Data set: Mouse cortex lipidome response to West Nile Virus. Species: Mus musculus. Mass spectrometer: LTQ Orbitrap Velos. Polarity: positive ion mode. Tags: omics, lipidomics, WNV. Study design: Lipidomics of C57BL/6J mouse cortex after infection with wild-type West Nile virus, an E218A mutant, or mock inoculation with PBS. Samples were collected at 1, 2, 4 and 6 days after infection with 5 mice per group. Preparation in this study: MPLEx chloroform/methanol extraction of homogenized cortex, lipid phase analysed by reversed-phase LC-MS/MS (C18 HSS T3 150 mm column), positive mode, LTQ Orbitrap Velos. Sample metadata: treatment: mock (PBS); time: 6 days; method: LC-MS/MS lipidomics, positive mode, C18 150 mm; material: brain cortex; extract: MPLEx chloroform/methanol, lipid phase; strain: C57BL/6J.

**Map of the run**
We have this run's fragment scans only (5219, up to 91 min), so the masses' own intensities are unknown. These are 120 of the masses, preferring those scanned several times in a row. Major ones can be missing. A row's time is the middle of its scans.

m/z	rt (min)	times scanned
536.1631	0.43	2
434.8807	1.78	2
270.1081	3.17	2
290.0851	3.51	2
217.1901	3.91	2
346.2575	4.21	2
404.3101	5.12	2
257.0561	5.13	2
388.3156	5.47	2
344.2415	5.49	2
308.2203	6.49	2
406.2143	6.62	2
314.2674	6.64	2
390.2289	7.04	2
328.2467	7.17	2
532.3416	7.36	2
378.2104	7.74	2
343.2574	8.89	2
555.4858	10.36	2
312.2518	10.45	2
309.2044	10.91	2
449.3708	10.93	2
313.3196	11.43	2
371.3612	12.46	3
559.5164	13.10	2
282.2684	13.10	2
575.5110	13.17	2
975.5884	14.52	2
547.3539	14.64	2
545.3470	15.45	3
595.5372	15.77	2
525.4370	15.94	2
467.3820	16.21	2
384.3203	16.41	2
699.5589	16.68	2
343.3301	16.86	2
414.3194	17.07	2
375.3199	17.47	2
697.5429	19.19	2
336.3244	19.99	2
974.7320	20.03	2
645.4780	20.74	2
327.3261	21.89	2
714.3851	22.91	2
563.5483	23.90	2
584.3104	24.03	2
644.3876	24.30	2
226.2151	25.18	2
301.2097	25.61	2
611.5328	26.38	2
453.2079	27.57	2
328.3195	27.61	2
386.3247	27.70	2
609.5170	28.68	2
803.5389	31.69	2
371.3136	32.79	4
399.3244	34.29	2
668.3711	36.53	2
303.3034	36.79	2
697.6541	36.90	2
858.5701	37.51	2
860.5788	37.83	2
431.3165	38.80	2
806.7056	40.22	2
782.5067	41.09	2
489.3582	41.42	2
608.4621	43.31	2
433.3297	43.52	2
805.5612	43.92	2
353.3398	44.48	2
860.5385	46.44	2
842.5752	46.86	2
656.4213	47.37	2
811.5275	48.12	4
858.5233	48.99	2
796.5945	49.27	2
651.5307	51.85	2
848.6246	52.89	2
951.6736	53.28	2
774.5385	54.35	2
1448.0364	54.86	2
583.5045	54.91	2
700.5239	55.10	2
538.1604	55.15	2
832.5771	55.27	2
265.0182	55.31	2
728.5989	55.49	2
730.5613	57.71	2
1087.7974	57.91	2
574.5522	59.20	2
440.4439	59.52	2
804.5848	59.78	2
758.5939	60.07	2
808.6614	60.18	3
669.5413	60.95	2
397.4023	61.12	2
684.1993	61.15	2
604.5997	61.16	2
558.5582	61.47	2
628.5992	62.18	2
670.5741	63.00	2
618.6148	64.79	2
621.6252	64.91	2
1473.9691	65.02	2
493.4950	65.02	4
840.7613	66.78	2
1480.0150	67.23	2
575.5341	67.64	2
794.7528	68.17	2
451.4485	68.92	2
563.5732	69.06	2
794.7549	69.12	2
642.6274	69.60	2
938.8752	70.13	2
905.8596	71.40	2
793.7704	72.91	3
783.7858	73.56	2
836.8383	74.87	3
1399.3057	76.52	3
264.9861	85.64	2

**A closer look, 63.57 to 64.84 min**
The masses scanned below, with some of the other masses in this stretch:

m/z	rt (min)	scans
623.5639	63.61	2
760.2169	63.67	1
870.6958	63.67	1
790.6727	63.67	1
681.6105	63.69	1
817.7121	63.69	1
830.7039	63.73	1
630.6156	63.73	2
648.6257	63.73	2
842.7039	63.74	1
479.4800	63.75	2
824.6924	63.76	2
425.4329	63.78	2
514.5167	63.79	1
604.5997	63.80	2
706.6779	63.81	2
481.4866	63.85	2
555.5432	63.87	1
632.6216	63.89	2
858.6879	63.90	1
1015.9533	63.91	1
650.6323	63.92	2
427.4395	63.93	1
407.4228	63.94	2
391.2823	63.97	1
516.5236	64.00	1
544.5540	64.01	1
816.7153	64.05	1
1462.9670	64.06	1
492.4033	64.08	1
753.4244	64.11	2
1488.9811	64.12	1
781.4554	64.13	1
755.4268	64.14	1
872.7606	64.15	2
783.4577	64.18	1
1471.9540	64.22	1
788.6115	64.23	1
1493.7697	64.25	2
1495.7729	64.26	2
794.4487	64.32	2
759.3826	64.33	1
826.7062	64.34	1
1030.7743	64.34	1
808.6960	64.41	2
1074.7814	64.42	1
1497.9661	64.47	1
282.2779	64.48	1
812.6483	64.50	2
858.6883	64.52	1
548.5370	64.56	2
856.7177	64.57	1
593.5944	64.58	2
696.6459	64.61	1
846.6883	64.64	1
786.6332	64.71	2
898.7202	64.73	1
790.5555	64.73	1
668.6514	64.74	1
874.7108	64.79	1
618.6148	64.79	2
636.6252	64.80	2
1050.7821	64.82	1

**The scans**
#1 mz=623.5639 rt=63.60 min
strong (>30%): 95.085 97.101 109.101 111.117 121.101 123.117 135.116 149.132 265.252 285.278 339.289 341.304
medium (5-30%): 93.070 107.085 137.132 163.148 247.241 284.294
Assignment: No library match. No confident formula. By mass alone: 163.148 C12H19+, 149.132 C11H17+, 137.132 C10H17+, 135.116 C10H15+, 123.117 C9H15+, 121.101 C9H13+, 111.117 C8H15+, 109.101 C8H13+, 107.085 C8H11+, 97.101 C7H13+, 95.085 C7H11+, 93.070 C7H9+.

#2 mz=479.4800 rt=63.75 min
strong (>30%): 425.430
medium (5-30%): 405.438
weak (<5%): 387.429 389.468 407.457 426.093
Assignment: Tentative composition C32H63O2+. A better scan would help confirm this. Some main peaks are unassigned, so the spectrum may be mixed.

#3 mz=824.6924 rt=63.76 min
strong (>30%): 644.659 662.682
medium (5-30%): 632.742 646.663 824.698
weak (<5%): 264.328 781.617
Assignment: Composition C49H94NO8+; not identified further. A better scan would help confirm this.

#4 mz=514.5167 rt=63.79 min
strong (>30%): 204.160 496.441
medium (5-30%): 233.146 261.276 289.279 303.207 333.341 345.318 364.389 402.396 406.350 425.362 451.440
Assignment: Tentative composition C32H68NO3+. A better scan would help confirm this.

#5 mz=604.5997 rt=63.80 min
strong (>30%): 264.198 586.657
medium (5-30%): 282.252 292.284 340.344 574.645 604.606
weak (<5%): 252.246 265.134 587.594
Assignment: Composition C40H78NO2+; not identified further. A better scan would help confirm this. Some main peaks are unassigned, so the spectrum may be mixed.

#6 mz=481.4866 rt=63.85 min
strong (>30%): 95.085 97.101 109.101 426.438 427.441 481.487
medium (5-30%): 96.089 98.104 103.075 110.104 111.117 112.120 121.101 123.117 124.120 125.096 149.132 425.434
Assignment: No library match. No confident formula. By mass alone: 149.132 C11H17+, 125.096 C8H13O+, 123.117 C9H15+, 121.101 C9H13+, 111.117 C8H15+, 109.101 C8H13+, 103.075 C5H11O2+, 97.101 C7H13+, 95.085 C7H11+.

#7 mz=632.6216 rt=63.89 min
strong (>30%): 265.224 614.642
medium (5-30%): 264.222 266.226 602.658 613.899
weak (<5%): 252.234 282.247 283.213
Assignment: Tentative composition C42H80NO2+. What was isolated is the M+2 isotope of that ion.

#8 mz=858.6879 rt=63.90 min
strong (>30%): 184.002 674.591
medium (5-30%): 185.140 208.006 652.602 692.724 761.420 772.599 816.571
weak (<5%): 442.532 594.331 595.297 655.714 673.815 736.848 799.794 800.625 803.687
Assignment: Tentative composition C49H97NO8P+. A better scan would help confirm this.

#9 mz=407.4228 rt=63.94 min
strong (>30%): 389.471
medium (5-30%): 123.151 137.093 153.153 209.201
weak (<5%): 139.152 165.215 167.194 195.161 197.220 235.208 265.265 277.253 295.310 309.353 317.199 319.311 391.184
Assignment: Composition C28H55O+; not identified further. A better scan would help confirm this. Some main peaks are unassigned, so the spectrum may be mixed.

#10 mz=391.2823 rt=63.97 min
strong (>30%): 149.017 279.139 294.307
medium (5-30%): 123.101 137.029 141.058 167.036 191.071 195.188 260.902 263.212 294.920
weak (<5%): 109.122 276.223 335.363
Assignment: Tentative composition C24H39O4+. A better scan would help confirm this. Some main peaks are unassigned, so the spectrum may be mixed.

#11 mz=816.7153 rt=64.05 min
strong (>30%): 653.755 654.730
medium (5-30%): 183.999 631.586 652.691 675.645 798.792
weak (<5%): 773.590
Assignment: Tentative composition C48H96NO8+. What was isolated is the M+2 isotope of that ion.

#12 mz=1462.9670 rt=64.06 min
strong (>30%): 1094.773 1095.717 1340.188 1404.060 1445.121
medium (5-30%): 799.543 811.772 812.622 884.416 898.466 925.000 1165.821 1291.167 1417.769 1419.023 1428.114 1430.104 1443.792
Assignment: Tentative composition C81H142NO17P2+. Some main peaks are unassigned, so the spectrum may be mixed.

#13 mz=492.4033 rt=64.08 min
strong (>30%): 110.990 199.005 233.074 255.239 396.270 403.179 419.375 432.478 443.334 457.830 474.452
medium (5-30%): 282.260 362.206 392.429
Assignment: Tentative composition C30H54NO4+. A better scan would help confirm this.

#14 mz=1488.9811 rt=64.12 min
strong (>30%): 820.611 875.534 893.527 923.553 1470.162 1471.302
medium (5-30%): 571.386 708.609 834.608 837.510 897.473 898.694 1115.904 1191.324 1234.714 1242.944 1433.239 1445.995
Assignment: Tentative composition C83H144NO17P2+. Some main peaks are unassigned, so the spectrum may be mixed.

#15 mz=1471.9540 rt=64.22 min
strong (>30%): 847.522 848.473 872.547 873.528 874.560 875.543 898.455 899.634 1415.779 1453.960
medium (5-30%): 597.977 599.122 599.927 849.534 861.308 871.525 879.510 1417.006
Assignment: Tentative composition C81H142NaO17P2+. A better scan would help confirm this. Some main peaks are unassigned, so the spectrum may be mixed.

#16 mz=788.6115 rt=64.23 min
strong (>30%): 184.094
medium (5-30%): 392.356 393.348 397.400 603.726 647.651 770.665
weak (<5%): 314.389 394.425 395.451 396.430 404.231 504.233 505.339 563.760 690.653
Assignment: Tentative composition C44H87NO8P+.

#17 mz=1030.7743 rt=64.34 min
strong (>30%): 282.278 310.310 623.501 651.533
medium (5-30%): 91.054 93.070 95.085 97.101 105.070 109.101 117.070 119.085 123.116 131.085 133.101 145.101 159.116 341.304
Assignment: Tentative composition C61H109NO9P+. A better scan would help confirm this.
Peak assignments:
  341.304 C21H41O3+
  310.310 C20H40NO+
  282.278 C18H36NO+
  159.116 C12H15+
  145.101 C11H13+
  133.101 C10H13+
  131.085 C10H11+
  123.116 C9H15+
  119.085 C9H11+
  117.070 C9H9+
  109.101 C8H13+
  105.070 C8H9+
  97.101 C7H13+
  95.085 C7H11+
  93.070 C7H9+
  91.054 C7H7+
Ranked candidates for C61H108NO9P [M+H]+:
  CCC=CCC=CCC=CCCCCCCCCCC(=O)OCC(COP(=O)(O)OCCNC(=O)CCCCCCCCCCCCCCC)OC(=O)CCCCCCCCCC=CCC=CCC=CCC 6%
  CCC=CCC=CCC=CCC=CCC=CCC=CCCCCCCCCCCCCCCCCC(=O)OCC(COP(=O)(O)OCCNC(=O)CCCCCCCCCCCCCCC)OC(=O)CCC 3%
  CCC=CCC=CCC=CCCCCCCCCCC(=O)OC(COC(=O)CCCCCCC=CCC=CCC=CCCCCC)COP(=O)(O)OCCNC(=O)CCCCCCCCCCCCCCC 3%
  other 88%

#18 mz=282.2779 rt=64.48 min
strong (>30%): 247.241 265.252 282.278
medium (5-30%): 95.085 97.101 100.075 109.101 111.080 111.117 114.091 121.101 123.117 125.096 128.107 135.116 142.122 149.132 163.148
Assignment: Tentatively the lipid FA 18:1 amide (C18H35NO, [M+H]+).
Peak assignments:
  282.278 C18H36NO+ precursor
  265.252 C18H33O+ (loss of NH3)
  247.241 C18H31+ (loss of H2O + NH3)
  149.132 C11H17+
  142.122 C8H16NO+ (loss of C10H20)
  135.116 C10H15+
  128.107 C7H14NO+ (loss of C11H22)
  125.096 C8H13O+ (loss of C10H23N)
  123.117 C9H15+ (loss of C9H21NO)
  121.101 C9H13+
  114.091 C6H12NO+ (loss of C12H24)
  111.117 C8H15+ (loss of C10H21NO)
  111.080 C7H11O+ (loss of C11H25N)
  109.101 C8H13+ (loss of C10H23NO)
  100.075 C5H10NO+ (loss of C13H26)
  97.101 C7H13+ (loss of C11H23NO)
  95.085 C7H11+ (loss of C11H25NO)

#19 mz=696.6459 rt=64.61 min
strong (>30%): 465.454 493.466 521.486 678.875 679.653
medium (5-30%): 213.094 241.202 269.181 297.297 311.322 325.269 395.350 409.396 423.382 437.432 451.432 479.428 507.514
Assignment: Composition C43H86NO5+; not identified further.

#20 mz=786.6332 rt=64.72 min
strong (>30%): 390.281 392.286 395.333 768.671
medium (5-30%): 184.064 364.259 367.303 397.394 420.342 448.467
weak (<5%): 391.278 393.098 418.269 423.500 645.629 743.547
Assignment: Tentative composition C45H89NO7P+.

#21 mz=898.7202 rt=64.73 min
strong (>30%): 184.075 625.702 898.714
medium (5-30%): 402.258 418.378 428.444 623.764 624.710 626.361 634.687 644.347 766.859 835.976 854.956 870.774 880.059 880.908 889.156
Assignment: Probably PC 44:2, C52H100NO8P, as [M+H]+.

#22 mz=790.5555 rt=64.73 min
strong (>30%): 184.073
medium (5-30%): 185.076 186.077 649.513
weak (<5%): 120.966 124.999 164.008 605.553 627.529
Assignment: Tentatively the lipid PS 36:1 (C42H80NO10P, [M+H]+). This spectrum alone may not be enough to confirm it.
Peak assignments:
  649.513 C36H74O7P+ (loss of C6H7NO3)
  184.073 C5H15NO4P+

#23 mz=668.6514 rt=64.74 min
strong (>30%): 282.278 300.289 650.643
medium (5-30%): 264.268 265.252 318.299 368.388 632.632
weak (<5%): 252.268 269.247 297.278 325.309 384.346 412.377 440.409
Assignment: Probably Cer 42:0;O3, C42H85NO4, as [M+H]+.
Peak assignments:
  650.643 C42H84NO3+ (loss of H2O)
  632.632 C42H82NO2+ (loss of 2 H2O)
  368.388 C24H50NO+
  318.299 C18H40NO3+
  300.289 C18H38NO2+
  282.278 C18H36NO+
  265.252 C18H33O+
  264.268 C18H34N+

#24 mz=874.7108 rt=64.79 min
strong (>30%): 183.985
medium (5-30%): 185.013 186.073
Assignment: Tentative composition C50H99NO8P+. What was isolated is the M+2 isotope of that ion.

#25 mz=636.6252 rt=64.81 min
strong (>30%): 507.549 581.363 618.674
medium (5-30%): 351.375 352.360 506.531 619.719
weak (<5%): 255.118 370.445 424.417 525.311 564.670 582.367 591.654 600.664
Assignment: Tentative composition C41H82NO3+.

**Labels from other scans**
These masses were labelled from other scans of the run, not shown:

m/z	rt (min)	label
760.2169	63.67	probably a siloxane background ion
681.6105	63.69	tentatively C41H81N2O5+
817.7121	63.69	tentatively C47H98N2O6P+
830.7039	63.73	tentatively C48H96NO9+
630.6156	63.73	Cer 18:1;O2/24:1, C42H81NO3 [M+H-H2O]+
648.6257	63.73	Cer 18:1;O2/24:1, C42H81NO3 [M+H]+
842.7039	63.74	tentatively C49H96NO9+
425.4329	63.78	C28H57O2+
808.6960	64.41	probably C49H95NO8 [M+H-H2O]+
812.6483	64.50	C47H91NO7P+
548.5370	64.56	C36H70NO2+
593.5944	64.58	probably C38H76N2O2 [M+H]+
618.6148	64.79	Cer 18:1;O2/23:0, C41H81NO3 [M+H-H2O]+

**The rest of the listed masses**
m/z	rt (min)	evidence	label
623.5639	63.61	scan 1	unknown
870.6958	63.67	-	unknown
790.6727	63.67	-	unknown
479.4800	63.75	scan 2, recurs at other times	tentatively C32H63O2+ (the spectrum may be mixed) (perhaps background, or a peak's tail)
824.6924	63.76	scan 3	probably C49H94NO8+
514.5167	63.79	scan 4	tentatively C32H68NO3+
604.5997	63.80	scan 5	probably C40H78NO2+ (the spectrum may be mixed)
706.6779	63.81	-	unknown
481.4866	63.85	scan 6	unknown
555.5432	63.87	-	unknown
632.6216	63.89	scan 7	perhaps an isotope peak of C42H80NO2+
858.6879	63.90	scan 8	tentatively C49H97NO8P+
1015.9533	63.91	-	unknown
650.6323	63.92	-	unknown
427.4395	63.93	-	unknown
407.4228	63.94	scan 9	probably C28H55O+ (the spectrum may be mixed)
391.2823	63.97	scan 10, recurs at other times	tentatively C24H39O4+ (the spectrum may be mixed) (perhaps background, or a peak's tail)
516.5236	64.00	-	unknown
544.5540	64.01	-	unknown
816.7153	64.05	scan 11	perhaps an isotope peak of C48H96NO8+
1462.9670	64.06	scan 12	tentatively C81H142NO17P2+ (the spectrum may be mixed)
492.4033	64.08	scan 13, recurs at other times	tentatively C30H54NO4+ (perhaps background, or a peak's tail)
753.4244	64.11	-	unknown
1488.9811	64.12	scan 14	tentatively C83H144NO17P2+ (the spectrum may be mixed)
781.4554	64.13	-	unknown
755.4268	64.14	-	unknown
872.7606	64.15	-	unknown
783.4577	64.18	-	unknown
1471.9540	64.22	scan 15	tentatively C81H142NaO17P2+ (the spectrum may be mixed)
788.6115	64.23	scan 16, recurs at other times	tentatively C44H87NO8P+ (perhaps background, or a peak's tail)
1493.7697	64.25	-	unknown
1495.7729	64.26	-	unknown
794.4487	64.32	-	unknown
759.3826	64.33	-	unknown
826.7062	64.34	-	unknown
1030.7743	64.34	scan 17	tentatively C61H109NO9P+
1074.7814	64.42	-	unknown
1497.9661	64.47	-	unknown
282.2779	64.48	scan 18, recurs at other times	tentatively FA 18:1 amide, C18H35NO [M+H]+, usually a lab contaminant (perhaps background, or a peak's tail)
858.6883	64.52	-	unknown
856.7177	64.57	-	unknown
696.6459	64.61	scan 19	probably C43H86NO5+
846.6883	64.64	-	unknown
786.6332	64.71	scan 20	tentatively C45H89NO7P+
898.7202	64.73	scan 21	likely PC 44:2, C52H100NO8P [M+H]+
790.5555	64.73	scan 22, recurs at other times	tentatively PS 36:1, C42H80NO10P [M+H]+ (perhaps background, or a peak's tail)
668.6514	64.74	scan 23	likely Cer 42:0;O3, C42H85NO4 [M+H]+
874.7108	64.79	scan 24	perhaps an isotope peak of C50H99NO8P+
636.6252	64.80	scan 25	tentatively C41H82NO3+
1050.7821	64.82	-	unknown